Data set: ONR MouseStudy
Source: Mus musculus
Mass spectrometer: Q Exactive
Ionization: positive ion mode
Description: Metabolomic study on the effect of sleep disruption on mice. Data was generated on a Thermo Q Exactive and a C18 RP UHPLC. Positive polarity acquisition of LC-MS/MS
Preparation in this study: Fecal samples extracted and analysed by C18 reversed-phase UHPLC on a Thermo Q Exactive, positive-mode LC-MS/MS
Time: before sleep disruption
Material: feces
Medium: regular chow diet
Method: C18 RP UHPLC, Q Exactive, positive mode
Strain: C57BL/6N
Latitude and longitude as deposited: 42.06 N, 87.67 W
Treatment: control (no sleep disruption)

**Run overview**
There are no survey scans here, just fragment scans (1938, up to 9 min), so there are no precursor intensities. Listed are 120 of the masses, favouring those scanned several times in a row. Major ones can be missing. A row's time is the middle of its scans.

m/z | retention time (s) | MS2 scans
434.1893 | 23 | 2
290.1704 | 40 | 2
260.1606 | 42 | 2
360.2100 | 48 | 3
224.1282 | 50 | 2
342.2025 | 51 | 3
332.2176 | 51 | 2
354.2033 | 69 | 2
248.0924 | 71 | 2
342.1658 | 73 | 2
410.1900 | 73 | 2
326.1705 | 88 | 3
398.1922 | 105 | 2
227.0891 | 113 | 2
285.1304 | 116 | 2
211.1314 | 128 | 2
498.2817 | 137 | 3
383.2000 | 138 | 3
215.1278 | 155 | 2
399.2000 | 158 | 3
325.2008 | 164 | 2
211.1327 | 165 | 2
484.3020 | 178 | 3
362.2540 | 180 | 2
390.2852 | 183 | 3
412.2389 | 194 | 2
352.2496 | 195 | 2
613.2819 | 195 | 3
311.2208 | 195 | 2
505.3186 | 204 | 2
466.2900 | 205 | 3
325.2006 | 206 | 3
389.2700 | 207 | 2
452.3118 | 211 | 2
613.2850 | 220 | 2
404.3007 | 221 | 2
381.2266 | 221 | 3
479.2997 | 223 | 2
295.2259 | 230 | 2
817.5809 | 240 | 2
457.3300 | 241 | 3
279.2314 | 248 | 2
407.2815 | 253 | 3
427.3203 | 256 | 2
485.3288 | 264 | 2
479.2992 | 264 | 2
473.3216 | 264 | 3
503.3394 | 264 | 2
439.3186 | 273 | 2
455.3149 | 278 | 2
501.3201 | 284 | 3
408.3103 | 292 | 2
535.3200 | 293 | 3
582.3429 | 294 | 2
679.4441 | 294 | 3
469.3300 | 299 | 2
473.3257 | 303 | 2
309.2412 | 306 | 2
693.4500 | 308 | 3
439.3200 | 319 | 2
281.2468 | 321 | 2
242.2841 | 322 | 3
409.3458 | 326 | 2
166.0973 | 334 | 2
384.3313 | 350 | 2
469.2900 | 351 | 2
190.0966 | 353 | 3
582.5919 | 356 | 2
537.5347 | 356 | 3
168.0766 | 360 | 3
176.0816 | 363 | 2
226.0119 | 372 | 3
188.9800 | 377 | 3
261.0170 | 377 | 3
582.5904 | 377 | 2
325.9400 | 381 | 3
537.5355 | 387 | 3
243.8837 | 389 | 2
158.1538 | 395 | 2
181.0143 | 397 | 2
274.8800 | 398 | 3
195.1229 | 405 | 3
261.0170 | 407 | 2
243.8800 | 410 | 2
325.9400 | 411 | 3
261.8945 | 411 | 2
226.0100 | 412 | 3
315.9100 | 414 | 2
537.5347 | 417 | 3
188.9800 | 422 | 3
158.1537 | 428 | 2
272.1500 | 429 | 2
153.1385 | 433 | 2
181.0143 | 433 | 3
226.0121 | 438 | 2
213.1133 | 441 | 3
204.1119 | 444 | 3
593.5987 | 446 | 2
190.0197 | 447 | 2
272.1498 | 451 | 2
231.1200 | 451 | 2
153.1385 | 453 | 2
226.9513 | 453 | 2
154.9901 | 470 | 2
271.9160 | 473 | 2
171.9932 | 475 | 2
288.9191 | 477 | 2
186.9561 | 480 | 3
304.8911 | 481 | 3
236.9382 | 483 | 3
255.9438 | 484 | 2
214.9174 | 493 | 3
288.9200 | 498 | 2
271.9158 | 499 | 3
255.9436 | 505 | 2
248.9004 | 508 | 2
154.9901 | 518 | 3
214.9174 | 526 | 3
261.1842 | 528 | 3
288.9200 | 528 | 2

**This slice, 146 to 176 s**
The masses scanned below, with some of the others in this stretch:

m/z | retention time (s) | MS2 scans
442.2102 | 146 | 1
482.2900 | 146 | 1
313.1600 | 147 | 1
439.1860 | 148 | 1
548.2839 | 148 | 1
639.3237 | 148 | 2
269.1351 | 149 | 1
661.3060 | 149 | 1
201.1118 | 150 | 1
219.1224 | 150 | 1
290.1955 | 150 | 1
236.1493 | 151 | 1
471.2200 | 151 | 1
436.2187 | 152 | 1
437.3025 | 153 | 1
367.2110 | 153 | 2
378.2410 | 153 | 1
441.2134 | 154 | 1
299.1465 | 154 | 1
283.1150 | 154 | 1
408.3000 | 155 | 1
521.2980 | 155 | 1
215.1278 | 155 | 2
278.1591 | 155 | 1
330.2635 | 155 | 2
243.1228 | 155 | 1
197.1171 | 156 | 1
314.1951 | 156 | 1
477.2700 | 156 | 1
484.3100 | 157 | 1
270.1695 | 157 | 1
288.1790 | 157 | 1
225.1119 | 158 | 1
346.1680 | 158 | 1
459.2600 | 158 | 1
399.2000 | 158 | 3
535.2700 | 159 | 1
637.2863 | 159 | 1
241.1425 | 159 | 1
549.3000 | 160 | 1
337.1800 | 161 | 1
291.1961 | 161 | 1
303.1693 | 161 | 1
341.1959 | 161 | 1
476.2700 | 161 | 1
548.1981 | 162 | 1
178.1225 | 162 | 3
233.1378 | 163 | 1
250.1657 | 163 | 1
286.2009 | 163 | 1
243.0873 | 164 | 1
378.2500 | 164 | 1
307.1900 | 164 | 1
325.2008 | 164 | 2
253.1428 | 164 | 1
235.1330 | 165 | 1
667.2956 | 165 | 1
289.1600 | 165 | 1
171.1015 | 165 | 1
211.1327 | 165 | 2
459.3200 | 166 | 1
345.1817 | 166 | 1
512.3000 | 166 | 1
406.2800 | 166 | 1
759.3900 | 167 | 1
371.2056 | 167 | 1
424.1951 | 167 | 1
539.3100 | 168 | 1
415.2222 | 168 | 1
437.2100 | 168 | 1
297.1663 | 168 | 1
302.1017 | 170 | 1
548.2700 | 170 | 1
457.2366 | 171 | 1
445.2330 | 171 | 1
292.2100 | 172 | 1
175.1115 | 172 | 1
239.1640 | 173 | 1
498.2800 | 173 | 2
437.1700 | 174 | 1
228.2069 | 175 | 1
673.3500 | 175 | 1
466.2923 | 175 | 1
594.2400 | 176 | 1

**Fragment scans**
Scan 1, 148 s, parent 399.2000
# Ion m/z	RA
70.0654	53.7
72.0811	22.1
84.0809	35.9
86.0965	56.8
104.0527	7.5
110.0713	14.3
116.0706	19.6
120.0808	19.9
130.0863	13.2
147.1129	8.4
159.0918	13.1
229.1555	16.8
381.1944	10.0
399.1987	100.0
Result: Fragments with one fitting formula: 159.0918 C10H11N2+, 147.1129 C6H15N2O2+, 120.0808 C8H10N+, 116.0706 C5H10NO2+, 86.0965 C5H12N+, 84.0809 C5H10N+, 72.0811 C4H10N+, 70.0654 C4H8N+.

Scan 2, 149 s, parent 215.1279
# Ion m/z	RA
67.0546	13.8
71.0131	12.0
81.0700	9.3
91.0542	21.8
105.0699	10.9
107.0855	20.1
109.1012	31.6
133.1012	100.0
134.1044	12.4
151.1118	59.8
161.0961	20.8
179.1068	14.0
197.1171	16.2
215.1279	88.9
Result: Tentatively the lipid FA 11:2;O2 (C11H18O4, [M+H]+).
Peak assignments:
215.1279 C11H19O4+ (precursor)
197.1171 C11H17O3+
179.1068 C11H15O2+
161.0961 C11H13O+
151.1118 C10H15O+
109.1012 C8H13+
107.0855 C8H11+
105.0699 C8H9+
91.0542 C7H7+
81.0700 C6H9+
71.0131 C3H3O2+
67.0546 C5H7+

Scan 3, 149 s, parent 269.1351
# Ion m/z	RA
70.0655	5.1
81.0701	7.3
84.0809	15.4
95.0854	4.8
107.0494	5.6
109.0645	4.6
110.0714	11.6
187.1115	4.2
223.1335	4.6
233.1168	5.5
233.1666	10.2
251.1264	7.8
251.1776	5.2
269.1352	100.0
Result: Fragments with one fitting formula: 95.0854 C7H11+, 81.0701 C6H9+, 70.0655 C4H8N+.

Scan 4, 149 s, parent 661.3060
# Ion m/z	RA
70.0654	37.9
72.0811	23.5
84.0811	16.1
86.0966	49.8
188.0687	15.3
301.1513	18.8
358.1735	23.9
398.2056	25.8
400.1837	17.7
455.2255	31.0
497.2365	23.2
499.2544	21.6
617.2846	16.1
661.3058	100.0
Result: C30H46N4NaO11+; most likely C30H46N4O11 as [M+Na]+. No structure assigned.
Peak assignments:
661.3058 C30H46N4NaO11+ (precursor)
358.1735 C17H25N3NaO4+
188.0687 C9H11NNaO2+
86.0966 C5H12N+
84.0811 C5H10N+
72.0811 C4H10N+
70.0654 C4H8N+
Possible structures for C30H46N4O11 [M+Na]+ (probability):
CC(C)CC(NC(=O)C(NCC(=O)C(O)C(O)C(O)CO)C(C)O)C(=O)NC(Cc1ccccc1)C(=O)N1CCCC1C(=O)O (in silico), p=9%
CC(C)CC(NC(=O)C1CCCN1C(=O)C(NCC(=O)C(O)C(O)C(O)CO)C(C)O)C(=O)NC(Cc1ccccc1)C(=O)O (in silico), p=7%
none of these, p=84%

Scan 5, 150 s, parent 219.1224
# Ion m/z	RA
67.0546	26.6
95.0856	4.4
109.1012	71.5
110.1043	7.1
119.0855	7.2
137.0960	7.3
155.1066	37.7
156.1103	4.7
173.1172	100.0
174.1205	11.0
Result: C10H19O5+; most likely C10H18O5 as [M+H]+. No structure assigned.
Peak assignments:
173.1172 C9H17O3+
155.1066 C9H15O2+
137.0960 C9H13O+
119.0855 C9H11+
109.1012 C8H13+
95.0856 C7H11+
67.0546 C5H7+
Possible structures for C10H18O5 [M+H]+ (probability):
2-Hydroxydecanedioic acid, O=C(O)CCCCCCCC(O)C(=O)O, p=44%
none of these, p=56%

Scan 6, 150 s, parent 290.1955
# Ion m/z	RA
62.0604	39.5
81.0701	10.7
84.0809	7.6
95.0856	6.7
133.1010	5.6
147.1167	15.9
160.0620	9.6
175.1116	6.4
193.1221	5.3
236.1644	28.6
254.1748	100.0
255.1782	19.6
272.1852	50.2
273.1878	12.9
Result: C14H28NO5+; most likely C14H27NO5 as [M+H]+. No structure assigned.
Peak assignments:
272.1852 C14H26NO4+
254.1748 C14H24NO3+
236.1644 C14H22NO2+
193.1221 C12H17O2+
175.1116 C12H15O+
147.1167 C11H15+
95.0856 C7H11+
84.0809 C5H10N+
81.0701 C6H9+
62.0604 C2H8NO+

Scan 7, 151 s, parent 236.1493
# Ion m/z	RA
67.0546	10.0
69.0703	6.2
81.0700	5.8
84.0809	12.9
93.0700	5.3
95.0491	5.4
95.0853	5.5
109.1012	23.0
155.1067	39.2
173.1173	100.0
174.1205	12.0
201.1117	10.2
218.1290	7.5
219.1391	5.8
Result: Appears at about the same time as scan 5, and the two masses fit one molecule, C10H18O5, as [M+H]+ there and [M+NH4]+ here. So this ion is probably C10H22NO5+.
Peak assignments:
201.1117 C10H17O4+
173.1173 C9H17O3+
155.1067 C9H15O2+
109.1012 C8H13+
95.0853 C7H11+
95.0491 C6H7O+
93.0700 C7H9+
81.0700 C6H9+
69.0703 C5H9+
67.0546 C5H7+
Possible structures for C10H18O5 [M+NH4]+ (probability):
2-Hydroxydecanedioic acid, O=C(O)CCCCCCCC(O)C(=O)O, p=24%
none of these, p=76%

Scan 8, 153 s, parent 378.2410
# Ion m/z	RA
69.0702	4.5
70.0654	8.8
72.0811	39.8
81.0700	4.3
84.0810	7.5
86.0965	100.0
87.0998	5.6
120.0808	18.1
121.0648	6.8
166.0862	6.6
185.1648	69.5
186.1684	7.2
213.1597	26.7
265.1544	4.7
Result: C20H32N3O4+; most likely C20H31N3O4 as [M+H]+. No structure assigned. Class: Polypeptides.
Peak assignments:
265.1544 C14H21N2O3+
213.1597 C11H21N2O2+
185.1648 C10H21N2O+
166.0862 C9H12NO2+
121.0648 C8H9O+
120.0808 C8H10N+
86.0965 C5H12N+
84.0810 C5H10N+
81.0700 C6H9+
72.0811 C4H10N+
70.0654 C4H8N+
69.0702 C5H9+
Possible structures for C20H31N3O4 [M+H]+ (probability):
Ile-Val-Phe, CCC(C)C(N)C(=O)NC(C(=O)NC(Cc1ccccc1)C(=O)O)C(C)C, p=44%
Leu-Val-Phe, CC(C)CC(N)C(=O)NC(C(=O)NC(Cc1ccccc1)C(=O)O)C(C)C, p=4%
Val-Ile-Phe, CCC(C)C(NC(=O)C(N)C(C)C)C(=O)NC(Cc1ccccc1)C(=O)O, p=3%
none of these, p=49%

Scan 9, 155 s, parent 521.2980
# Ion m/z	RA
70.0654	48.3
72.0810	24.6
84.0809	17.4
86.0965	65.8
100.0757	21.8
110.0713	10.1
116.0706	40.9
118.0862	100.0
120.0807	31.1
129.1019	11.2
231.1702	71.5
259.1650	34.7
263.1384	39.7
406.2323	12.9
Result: C26H41N4O7+; most likely C26H40N4O7 as [M+H]+. No structure assigned. Class: Carboxylic acids and derivatives.
Peak assignments:
406.2323 C21H32N3O5+
263.1384 C14H19N2O3+
259.1650 C12H23N2O4+
231.1702 C11H23N2O3+
129.1019 C6H13N2O+
120.0807 C8H10N+
118.0862 C5H12NO2+
116.0706 C5H10NO2+
110.0713 C5H8N3+
100.0757 C5H10NO+
86.0965 C5H12N+
84.0809 C5H10N+
72.0810 C4H10N+
70.0654 C4H8N+

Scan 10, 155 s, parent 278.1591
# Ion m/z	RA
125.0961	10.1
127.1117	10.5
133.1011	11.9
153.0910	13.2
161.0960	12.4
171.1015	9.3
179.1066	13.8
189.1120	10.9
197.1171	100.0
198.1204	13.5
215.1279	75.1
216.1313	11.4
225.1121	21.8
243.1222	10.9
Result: C12H24NO6+; most likely C12H20O6 as [M+NH4]+. No structure assigned.
Peak assignments:
243.1222 C12H19O5+
225.1121 C12H17O4+
215.1279 C11H19O4+
197.1171 C11H17O3+
189.1120 C9H17O4+
179.1066 C11H15O2+
171.1015 C9H15O3+
161.0960 C11H13O+
153.0910 C9H13O2+
127.1117 C8H15O+
125.0961 C8H13O+
Possible structures for C12H20O6 [M+NH4]+ (probability):
O=C(O)CCCCCCCC(=O)CC(O)C(=O)O (in silico), p=14%
8-[(2S,4S)-2,4-dihydroxy-3-oxooxolan-2-yl]octanoic acid, O=C(O)CCCCCCCC1(O)OCC(O)C1=O, p=9%
none of these, p=77%

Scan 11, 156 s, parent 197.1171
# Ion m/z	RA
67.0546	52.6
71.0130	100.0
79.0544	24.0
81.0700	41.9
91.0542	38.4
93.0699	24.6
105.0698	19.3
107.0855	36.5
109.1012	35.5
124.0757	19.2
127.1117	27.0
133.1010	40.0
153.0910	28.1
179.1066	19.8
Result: Elutes with scan 2, and the two masses fit one molecule, C11H18O4, as [M+H]+ there and [M+H-H2O]+ here. So this ion is probably C11H17O3+.
Peak assignments:
179.1066 C11H15O2+
153.0910 C9H13O2+
127.1117 C8H15O+
109.1012 C8H13+
107.0855 C8H11+
105.0698 C8H9+
93.0699 C7H9+
91.0542 C7H7+
81.0700 C6H9+
79.0544 C6H7+
71.0130 C3H3O2+
67.0546 C5H7+

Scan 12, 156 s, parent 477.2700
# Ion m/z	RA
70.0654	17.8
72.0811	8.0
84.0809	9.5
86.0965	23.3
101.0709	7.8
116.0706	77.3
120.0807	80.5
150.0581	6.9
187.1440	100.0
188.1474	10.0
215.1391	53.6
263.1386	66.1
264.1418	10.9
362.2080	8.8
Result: C24H37N4O6+; most likely C24H36N4O6 as [M+H]+. No structure assigned. Class: Polypeptides.
Peak assignments:
362.2080 C19H28N3O4+
263.1386 C14H19N2O3+
215.1391 C10H19N2O3+
187.1440 C9H19N2O2+
120.0807 C8H10N+
116.0706 C5H10NO2+
101.0709 C4H9N2O+
86.0965 C5H12N+
84.0809 C5H10N+
72.0811 C4H10N+
70.0654 C4H8N+
Possible structures for C24H36N4O6 [M+H]+ (probability):
CCC(C)C(NC(=O)C(N)C(C)O)C(=O)NC(Cc1ccccc1)C(=O)N1CCCC1C(=O)O (in silico), p=19%
CC(C)CC(NC(=O)C(N)C(C)O)C(=O)NC(Cc1ccccc1)C(=O)N1CCCC1C(=O)O (in silico), p=3%
none of these, p=78%

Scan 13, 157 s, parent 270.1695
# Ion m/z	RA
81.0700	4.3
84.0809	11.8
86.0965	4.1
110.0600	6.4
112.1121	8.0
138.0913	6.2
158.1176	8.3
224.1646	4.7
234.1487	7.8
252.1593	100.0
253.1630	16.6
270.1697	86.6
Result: The ion is C14H24NO4+.
Peak assignments:
270.1697 C14H24NO4+ (precursor)
252.1593 C14H22NO3+
234.1487 C14H20NO2+
224.1646 C13H22NO2+
158.1176 C8H16NO2+
138.0913 C8H12NO+
112.1121 C7H14N+
110.0600 C6H8NO+
86.0965 C5H12N+
84.0809 C5H10N+
81.0700 C6H9+

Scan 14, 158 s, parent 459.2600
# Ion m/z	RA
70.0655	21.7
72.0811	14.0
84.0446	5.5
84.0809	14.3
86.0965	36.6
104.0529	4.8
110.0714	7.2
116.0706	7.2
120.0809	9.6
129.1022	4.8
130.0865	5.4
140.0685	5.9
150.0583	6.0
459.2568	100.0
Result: Elutes with scan 12, and the two masses fit one molecule, C24H36N4O6, as [M+H]+ there and [M+H-H2O]+ here. The ion is then C24H35N4O5+.
Peak assignments:
459.2568 C24H35N4O5+ (precursor)
140.0685 C5H8N4O+•
130.0865 C6H12NO2+
129.1022 C6H13N2O+
120.0809 C8H10N+
116.0706 C5H10NO2+
110.0714 C5H8N3+
86.0965 C5H12N+
84.0809 C5H10N+
84.0446 C4H6NO+
72.0811 C4H10N+
70.0655 C4H8N+

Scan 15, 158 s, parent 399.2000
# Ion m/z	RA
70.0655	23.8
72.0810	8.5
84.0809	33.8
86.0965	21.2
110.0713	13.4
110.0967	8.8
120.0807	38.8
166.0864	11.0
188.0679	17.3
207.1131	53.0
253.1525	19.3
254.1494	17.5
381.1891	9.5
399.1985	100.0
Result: Mass differences fit H2O to 381.1891. Fragments with one fitting formula: 120.0807 C8H10N+, 110.0967 C7H12N+, 86.0965 C5H12N+, 84.0809 C5H10N+, 72.0810 C4H10N+, 70.0655 C4H8N+.

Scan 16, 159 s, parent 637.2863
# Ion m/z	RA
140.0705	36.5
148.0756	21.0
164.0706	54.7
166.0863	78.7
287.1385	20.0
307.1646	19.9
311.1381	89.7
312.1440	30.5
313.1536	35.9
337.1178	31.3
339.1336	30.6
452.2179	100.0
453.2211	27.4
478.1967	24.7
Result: C33H41N4O9+; most likely C33H40N4O9 as [M+H]+. No structure assigned.
Peak assignments:
478.1967 C26H28N3O6+
452.2179 C25H30N3O5+
339.1336 C19H19N2O4+
337.1178 C19H17N2O4+
313.1536 C18H21N2O3+
311.1381 C18H19N2O3+
307.1646 C16H23N2O4+
287.1385 C16H19N2O3+
166.0863 C9H12NO2+
164.0706 C9H10NO2+
148.0756 C9H10NO+
140.0705 C7H10NO2+
Possible structures for C33H40N4O9 [M+H]+ (probability):
CC1=C(CCC(=O)O)C(=Cc2[nH]c(CC3NC(=O)C(C(O)CO)=C3C)c(C)c2CCC(=O)O)N=C1C=C1NC(=O)C(C)=C1CCO (in silico), p=6%
Cc1c(C=O)[nH]c(Cc2[nH]c3c(c2C)C(=O)C(C(=O)O)C3c2[nH]c(CC3NC(=O)C(CO)C3C)c(C)c2CCC(=O)O)c1CCO (in silico), p=4%
none of these, p=90%

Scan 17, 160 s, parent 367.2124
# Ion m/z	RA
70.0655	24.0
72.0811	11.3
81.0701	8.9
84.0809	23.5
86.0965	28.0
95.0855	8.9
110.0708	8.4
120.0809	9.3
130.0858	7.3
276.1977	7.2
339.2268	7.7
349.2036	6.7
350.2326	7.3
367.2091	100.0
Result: Mass differences fit H2O to 349.2036. Fragments with one fitting formula: 120.0809 C8H10N+, 110.0708 C5H8N3+, 95.0855 C7H11+, 86.0965 C5H12N+, 84.0809 C5H10N+, 81.0701 C6H9+, 72.0811 C4H10N+, 70.0655 C4H8N+. Tentative formulas, best first: C21H27N4O2+ 0.46.

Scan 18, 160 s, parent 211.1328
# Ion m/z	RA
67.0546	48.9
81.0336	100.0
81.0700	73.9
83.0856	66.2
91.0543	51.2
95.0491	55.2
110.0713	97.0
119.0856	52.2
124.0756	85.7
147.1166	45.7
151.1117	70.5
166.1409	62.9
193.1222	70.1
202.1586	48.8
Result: Mass differences fit H2O to 193.1222, C2H4O2 to 151.1117, CH2O2 + H2O to 147.1166. Fragments with one fitting formula: 147.1166 C11H15+, 119.0856 C9H11+, 91.0543 C7H7+, 83.0856 C6H11+, 81.0700 C6H9+, 67.0546 C5H7+.

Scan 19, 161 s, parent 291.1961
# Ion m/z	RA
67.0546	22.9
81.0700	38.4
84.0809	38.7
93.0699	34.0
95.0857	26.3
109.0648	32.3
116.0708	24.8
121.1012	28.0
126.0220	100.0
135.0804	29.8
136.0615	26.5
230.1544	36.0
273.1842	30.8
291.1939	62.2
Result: Fragments with one fitting formula: 95.0857 C7H11+, 93.0699 C7H9+, 84.0809 C5H10N+, 81.0700 C6H9+, 67.0546 C5H7+.

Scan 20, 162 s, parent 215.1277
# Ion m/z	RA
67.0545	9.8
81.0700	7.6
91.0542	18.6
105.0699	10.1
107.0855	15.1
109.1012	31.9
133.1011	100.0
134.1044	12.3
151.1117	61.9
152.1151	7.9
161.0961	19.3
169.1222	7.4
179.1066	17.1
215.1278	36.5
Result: Formula C11H18O4, ion [M+H]+. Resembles 2-Undecenedioic acid (O=C(O)C=CCCCCCCCC(=O)O) but not peak for peak; possibly an isomer. Lipid shorthand: FA 11:2;O2. Class: Lipids and lipid-like molecules > Fatty Acyls.
Peak assignments:
215.1278 C11H19O4+ (precursor)
151.1117 C10H15O+
109.1012 C8H13+
107.0855 C8H11+
105.0699 C8H9+
91.0542 C7H7+
81.0700 C6H9+

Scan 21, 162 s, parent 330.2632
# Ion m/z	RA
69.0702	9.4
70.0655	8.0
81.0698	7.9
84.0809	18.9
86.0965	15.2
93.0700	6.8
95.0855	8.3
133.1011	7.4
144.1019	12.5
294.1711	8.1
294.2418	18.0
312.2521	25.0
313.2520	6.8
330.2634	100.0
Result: The ion is C18H36NO4+.
Peak assignments:
330.2634 C18H36NO4+ (precursor)
312.2521 C18H34NO3+
294.2418 C18H32NO2+
144.1019 C7H14NO2+
95.0855 C7H11+
93.0700 C7H9+
86.0965 C5H12N+
84.0809 C5H10N+
81.0698 C6H9+
70.0655 C4H8N+
69.0702 C5H9+

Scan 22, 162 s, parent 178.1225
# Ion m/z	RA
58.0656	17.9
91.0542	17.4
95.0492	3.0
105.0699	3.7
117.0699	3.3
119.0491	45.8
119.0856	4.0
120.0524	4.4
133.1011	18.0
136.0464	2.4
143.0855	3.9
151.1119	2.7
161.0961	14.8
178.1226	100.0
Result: The ion is C11H16NO+.
Peak assignments:
178.1226 C11H16NO+ (precursor)
161.0961 C11H13O+
151.1119 C10H15O+
143.0855 C11H11+
119.0856 C9H11+
119.0491 C8H7O+
117.0699 C9H9+
105.0699 C8H9+
95.0492 C6H7O+
91.0542 C7H7+
58.0656 C3H8N+
Possible structures for C11H16NO [M]+ (probability):
(3-formylphenyl)methyl-trimethylazanium, C[N+](C)(C)Cc1cccc(C=O)c1, p=8%
(2-formylphenyl)methyl-trimethylazanium, C[N+](C)(C)Cc1ccccc1C=O, p=5%
none of these, p=87%

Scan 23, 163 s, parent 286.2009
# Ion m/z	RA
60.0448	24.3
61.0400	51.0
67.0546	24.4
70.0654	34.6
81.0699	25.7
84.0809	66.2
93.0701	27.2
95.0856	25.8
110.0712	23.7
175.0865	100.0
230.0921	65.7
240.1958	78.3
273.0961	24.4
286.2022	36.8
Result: Best ion formula, uncertain: C15H28NO4+.
Peak assignments:
286.2022 C15H28NO4+ (precursor)
240.1958 C14H26NO2+
95.0856 C7H11+
93.0701 C7H9+
84.0809 C5H10N+
81.0699 C6H9+
70.0654 C4H8N+
67.0546 C5H7+
60.0448 C2H6NO+

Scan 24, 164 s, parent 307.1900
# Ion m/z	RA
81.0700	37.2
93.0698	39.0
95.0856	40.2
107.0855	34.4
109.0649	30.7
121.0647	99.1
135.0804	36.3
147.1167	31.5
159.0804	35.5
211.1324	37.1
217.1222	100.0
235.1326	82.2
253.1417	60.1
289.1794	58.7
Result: Formula only (level 4): ion C18H27O4+; adduct uncertain.
Peak assignments:
289.1794 C18H25O3+
235.1326 C14H19O3+
217.1222 C14H17O2+
211.1324 C12H19O3+
159.0804 C11H11O+
147.1167 C11H15+
135.0804 C9H11O+
121.0647 C8H9O+
109.0649 C7H9O+
107.0855 C8H11+
95.0856 C7H11+
93.0698 C7H9+
81.0700 C6H9+

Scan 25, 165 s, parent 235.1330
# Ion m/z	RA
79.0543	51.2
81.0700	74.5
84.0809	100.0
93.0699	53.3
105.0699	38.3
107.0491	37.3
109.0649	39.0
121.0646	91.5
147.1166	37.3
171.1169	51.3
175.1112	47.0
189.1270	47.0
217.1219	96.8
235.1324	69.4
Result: Mass differences fit H2O to 217.1219, CH2O2 to 189.1270, C2H4O2 to 175.1112, CH2O2 + H2O to 171.1169. Fragments with one fitting formula: 171.1169 C13H15+, 147.1166 C11H15+, 105.0699 C8H9+, 93.0699 C7H9+, 84.0809 C5H10N+, 81.0700 C6H9+, 79.0543 C6H7+.

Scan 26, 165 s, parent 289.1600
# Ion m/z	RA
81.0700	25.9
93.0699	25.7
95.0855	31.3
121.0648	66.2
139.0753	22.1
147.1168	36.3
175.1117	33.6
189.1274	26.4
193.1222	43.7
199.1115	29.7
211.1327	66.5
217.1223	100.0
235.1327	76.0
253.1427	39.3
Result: Fragments with one fitting formula: 95.0855 C7H11+, 93.0699 C7H9+, 81.0700 C6H9+.

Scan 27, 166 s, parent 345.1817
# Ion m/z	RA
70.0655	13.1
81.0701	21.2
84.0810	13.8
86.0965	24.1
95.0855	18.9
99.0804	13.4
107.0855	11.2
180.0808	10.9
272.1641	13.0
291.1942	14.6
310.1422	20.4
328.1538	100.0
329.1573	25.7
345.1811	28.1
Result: Tentative formulas, best first: C19H25N2O4+ 0.60. If C19H25N2O4+: assigned product ions: 328.1538 C19H22NO4+, 310.1422 C19H20NO3+, 272.1641 C17H22NO2+, 180.0808 C13H10N+, 107.0855 C8H11+, 99.0804 C6H11O+, 95.0855 C7H11+, 86.0965 C5H12N+, 84.0810 C5H10N+, 81.0701 C6H9+, 70.0655 C4H8N+.

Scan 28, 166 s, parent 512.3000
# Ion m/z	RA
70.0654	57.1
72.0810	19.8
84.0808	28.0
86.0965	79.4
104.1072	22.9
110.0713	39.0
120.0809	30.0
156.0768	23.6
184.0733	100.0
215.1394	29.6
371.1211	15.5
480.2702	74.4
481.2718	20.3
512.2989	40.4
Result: Fragments with one fitting formula: 120.0809 C8H10N+, 104.1072 C5H14NO+, 86.0965 C5H12N+, 84.0808 C5H10N+, 72.0810 C4H10N+, 70.0654 C4H8N+.

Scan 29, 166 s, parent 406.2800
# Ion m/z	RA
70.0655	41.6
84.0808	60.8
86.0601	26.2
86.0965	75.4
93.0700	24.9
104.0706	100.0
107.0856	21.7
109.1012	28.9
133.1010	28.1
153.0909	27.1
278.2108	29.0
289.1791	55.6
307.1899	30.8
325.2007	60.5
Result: Tentative formulas, best first: C20H40NO7+ 0.85. If right, neutral C20H39NO7, [M+H]+. If C20H40NO7+: assigned product ions: 325.2007 C18H29O5+, 307.1899 C18H27O4+, 289.1791 C18H25O3+, 278.2108 C17H28NO2+, 153.0909 C9H13O2+, 109.1012 C8H13+, 107.0856 C8H11+, 104.0706 C4H10NO2+, 93.0700 C7H9+, 86.0965 C5H12N+, 86.0601 C4H8NO+, 84.0808 C5H10N+, 70.0655 C4H8N+.

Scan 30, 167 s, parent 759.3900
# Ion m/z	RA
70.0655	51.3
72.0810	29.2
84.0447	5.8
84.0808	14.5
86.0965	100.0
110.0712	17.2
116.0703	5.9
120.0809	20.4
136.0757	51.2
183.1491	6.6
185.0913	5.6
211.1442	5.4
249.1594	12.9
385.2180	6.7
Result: Fragments with one fitting formula: 120.0809 C8H10N+, 116.0703 C5H10NO2+, 86.0965 C5H12N+, 84.0808 C5H10N+, 84.0447 C4H6NO+, 72.0810 C4H10N+, 70.0655 C4H8N+.

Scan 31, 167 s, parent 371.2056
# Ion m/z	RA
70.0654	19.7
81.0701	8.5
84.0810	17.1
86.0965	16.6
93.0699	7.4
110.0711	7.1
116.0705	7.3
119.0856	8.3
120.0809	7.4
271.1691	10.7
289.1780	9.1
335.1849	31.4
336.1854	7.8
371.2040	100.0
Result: Mass differences fit 2 H2O to 335.1849. Fragments with one fitting formula: 120.0809 C8H10N+, 119.0856 C9H11+, 116.0705 C5H10NO2+, 93.0699 C7H9+, 86.0965 C5H12N+, 84.0810 C5H10N+, 81.0701 C6H9+, 70.0654 C4H8N+. Tentative formulas, best first: C20H27N4O3+ 0.10.

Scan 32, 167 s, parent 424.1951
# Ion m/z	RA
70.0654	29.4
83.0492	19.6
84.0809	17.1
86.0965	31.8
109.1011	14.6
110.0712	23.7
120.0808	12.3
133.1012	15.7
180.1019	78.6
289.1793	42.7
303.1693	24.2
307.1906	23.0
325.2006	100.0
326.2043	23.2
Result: Fragments with one fitting formula: 120.0808 C8H10N+, 109.1011 C8H13+, 86.0965 C5H12N+, 84.0809 C5H10N+, 70.0654 C4H8N+. Tentative formulas, best first: C21H30NO8+ 0.46.

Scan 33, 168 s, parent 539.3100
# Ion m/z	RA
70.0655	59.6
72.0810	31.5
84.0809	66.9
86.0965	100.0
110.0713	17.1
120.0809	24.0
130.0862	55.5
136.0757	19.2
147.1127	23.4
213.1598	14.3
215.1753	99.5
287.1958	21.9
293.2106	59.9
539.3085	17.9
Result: Fragments with one fitting formula: 147.1127 C6H15N2O2+, 120.0809 C8H10N+, 86.0965 C5H12N+, 84.0809 C5H10N+, 72.0810 C4H10N+, 70.0655 C4H8N+. Tentative formulas, best first: C31H43N2O6+ 0.11.

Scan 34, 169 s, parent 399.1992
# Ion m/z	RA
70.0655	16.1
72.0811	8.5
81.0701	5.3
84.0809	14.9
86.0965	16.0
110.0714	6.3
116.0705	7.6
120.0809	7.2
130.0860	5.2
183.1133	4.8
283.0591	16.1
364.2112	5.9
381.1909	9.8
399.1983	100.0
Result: Fragments with one fitting formula: 120.0809 C8H10N+, 116.0705 C5H10NO2+, 86.0965 C5H12N+, 84.0809 C5H10N+, 81.0701 C6H9+, 72.0811 C4H10N+, 70.0655 C4H8N+.

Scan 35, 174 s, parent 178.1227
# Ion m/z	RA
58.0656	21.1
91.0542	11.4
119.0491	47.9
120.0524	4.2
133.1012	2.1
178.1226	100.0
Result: The ion is C11H16NO+.
Peak assignments:
178.1226 C11H16NO+ (precursor)
119.0491 C8H7O+
91.0542 C7H7+
58.0656 C3H8N+
Possible structures for C11H16NO [M]+ (probability):
(3-formylphenyl)methyl-trimethylazanium, C[N+](C)(C)Cc1cccc(C=O)c1, p=34%
(2-formylphenyl)methyl-trimethylazanium, C[N+](C)(C)Cc1ccccc1C=O, p=27%
trimethyl(phenacyl)azanium, C[N+](C)(C)CC(=O)c1ccccc1, p=16%
(4-formylphenyl)methyl-trimethylazanium, C[N+](C)(C)Cc1ccc(C=O)cc1, p=4%
none of these, p=19%

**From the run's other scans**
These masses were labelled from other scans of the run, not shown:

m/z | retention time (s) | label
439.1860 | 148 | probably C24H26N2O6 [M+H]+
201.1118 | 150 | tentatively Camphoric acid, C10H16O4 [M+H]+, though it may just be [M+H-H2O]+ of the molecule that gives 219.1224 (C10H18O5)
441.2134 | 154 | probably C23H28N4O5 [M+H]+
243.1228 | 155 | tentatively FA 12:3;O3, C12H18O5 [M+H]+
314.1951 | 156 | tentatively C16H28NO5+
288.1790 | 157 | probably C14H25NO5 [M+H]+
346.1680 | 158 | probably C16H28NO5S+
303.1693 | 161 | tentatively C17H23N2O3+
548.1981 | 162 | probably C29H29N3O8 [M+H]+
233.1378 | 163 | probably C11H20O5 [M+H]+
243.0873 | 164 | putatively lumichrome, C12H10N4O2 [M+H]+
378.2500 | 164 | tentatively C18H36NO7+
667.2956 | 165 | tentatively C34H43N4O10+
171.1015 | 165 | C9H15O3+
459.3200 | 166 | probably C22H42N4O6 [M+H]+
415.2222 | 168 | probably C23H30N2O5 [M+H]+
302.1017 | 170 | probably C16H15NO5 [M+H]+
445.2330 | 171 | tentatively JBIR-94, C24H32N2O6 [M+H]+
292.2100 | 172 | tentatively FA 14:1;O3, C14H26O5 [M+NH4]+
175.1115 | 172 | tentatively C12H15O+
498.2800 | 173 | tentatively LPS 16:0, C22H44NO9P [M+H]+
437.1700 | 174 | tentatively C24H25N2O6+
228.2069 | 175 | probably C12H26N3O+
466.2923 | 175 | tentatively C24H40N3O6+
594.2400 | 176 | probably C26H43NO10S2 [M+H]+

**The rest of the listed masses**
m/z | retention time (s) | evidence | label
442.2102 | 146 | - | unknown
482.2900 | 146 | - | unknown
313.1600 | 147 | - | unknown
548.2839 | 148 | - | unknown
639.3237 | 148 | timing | probably [M+H]+ of the molecule that gives 661.3060 (C30H46N4O11)
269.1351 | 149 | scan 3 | unknown
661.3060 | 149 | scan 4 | probably C30H46N4O11 [M+Na]+
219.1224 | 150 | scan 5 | probably C10H18O5 [M+H]+
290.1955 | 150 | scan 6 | probably C14H27NO5 [M+H]+
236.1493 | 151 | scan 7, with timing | probably [M+NH4]+ of the molecule that gives 219.1224 (C10H18O5)
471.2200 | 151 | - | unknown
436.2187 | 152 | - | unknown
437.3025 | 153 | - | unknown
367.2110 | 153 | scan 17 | unknown
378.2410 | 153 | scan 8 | probably C20H31N3O4 [M+H]+
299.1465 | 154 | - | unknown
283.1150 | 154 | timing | probably [M+Na]+ of the molecule that gives 278.1591 (C12H20O6)
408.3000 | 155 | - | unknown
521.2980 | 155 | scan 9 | probably C26H40N4O7 [M+H]+
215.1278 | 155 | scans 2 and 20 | tentatively FA 11:2;O2, C11H18O4 [M+H]+
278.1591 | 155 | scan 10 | probably C12H20O6 [M+NH4]+
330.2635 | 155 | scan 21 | C18H36NO4+
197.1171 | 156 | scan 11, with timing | probably [M+H-H2O]+ of the molecule that gives 215.1278 (tentatively FA 11:2;O2)
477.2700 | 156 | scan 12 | probably C24H36N4O6 [M+H]+
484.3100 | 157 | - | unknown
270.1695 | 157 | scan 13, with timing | probably [M+H-H2O]+ of the molecule that gives 288.1790 (C14H25NO5)
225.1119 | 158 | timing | probably [M+H-H2O]+ of the molecule that gives 243.1228 (tentatively FA 12:3;O3)
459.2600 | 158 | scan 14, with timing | probably [M+H-H2O]+ of the molecule that gives 477.2700 (C24H36N4O6)
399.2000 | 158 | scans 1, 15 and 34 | unknown
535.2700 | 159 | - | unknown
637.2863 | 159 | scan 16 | probably C33H40N4O9 [M+H]+
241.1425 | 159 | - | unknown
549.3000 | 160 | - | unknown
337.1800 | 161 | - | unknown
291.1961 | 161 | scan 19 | unknown
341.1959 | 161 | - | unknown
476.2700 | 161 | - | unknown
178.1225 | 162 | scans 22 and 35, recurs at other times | C11H16NO+ (perhaps background, or a peak's tail)
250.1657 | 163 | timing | probably [M+NH4]+ of the molecule that gives 233.1378 (C11H20O5)
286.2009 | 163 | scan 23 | tentatively C15H28NO4+
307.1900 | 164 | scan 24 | C18H27O4+
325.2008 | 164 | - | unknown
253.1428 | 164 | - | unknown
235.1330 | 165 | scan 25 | unknown
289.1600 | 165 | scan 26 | unknown
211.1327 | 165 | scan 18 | unknown
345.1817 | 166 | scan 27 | unknown
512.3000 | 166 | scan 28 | unknown
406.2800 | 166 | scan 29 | unknown
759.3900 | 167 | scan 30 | unknown
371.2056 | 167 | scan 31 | unknown
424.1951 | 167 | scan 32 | unknown
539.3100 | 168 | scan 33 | unknown
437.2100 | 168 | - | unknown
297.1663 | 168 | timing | probably [M+Na]+ of the molecule that gives 292.2100 (tentatively FA 14:1;O3)
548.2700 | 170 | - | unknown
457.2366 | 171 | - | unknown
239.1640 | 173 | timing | probably [M+H-2H2O]+ of the molecule that gives 292.2100 (tentatively FA 14:1;O3)
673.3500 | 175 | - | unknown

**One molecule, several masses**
- At 149 s, 2 masses probably come from one molecule, C30H46N4O11: 661.3060 [M+Na]+ and 639.3237 [M+H]+.
- At 150 s, 2 masses probably come from one molecule, C10H18O5: 219.1224 [M+H]+ and 236.1493 [M+NH4]+.
- At 155 s, 2 masses probably come from one molecule, tentatively FA 11:2;O2 (C11H18O4): 215.1278 [M+H]+ and 197.1171 [M+H-H2O]+.
- At 155 s, 2 masses probably come from one molecule, C12H20O6: 278.1591 [M+NH4]+ and 283.1150 [M+Na]+.
- At 155 s, 2 masses probably come from one molecule, tentatively FA 12:3;O3 (C12H18O5): 243.1228 [M+H]+ and 225.1119 [M+H-H2O]+.
- At 156 s, 2 masses probably come from one molecule, C24H36N4O6: 477.2700 [M+H]+ and 459.2600 [M+H-H2O]+.
- At 157 s, 2 masses probably come from one molecule, C14H25NO5: 288.1790 [M+H]+ and 270.1695 [M+H-H2O]+.
- At 163 s, 2 masses probably come from one molecule, C11H20O5: 233.1378 [M+H]+ and 250.1657 [M+NH4]+.
- At 172 s, 3 masses probably come from one molecule, tentatively FA 14:1;O3 (C14H26O5): 292.2100 [M+NH4]+, 297.1663 [M+Na]+ and 239.1640 [M+H-2H2O]+.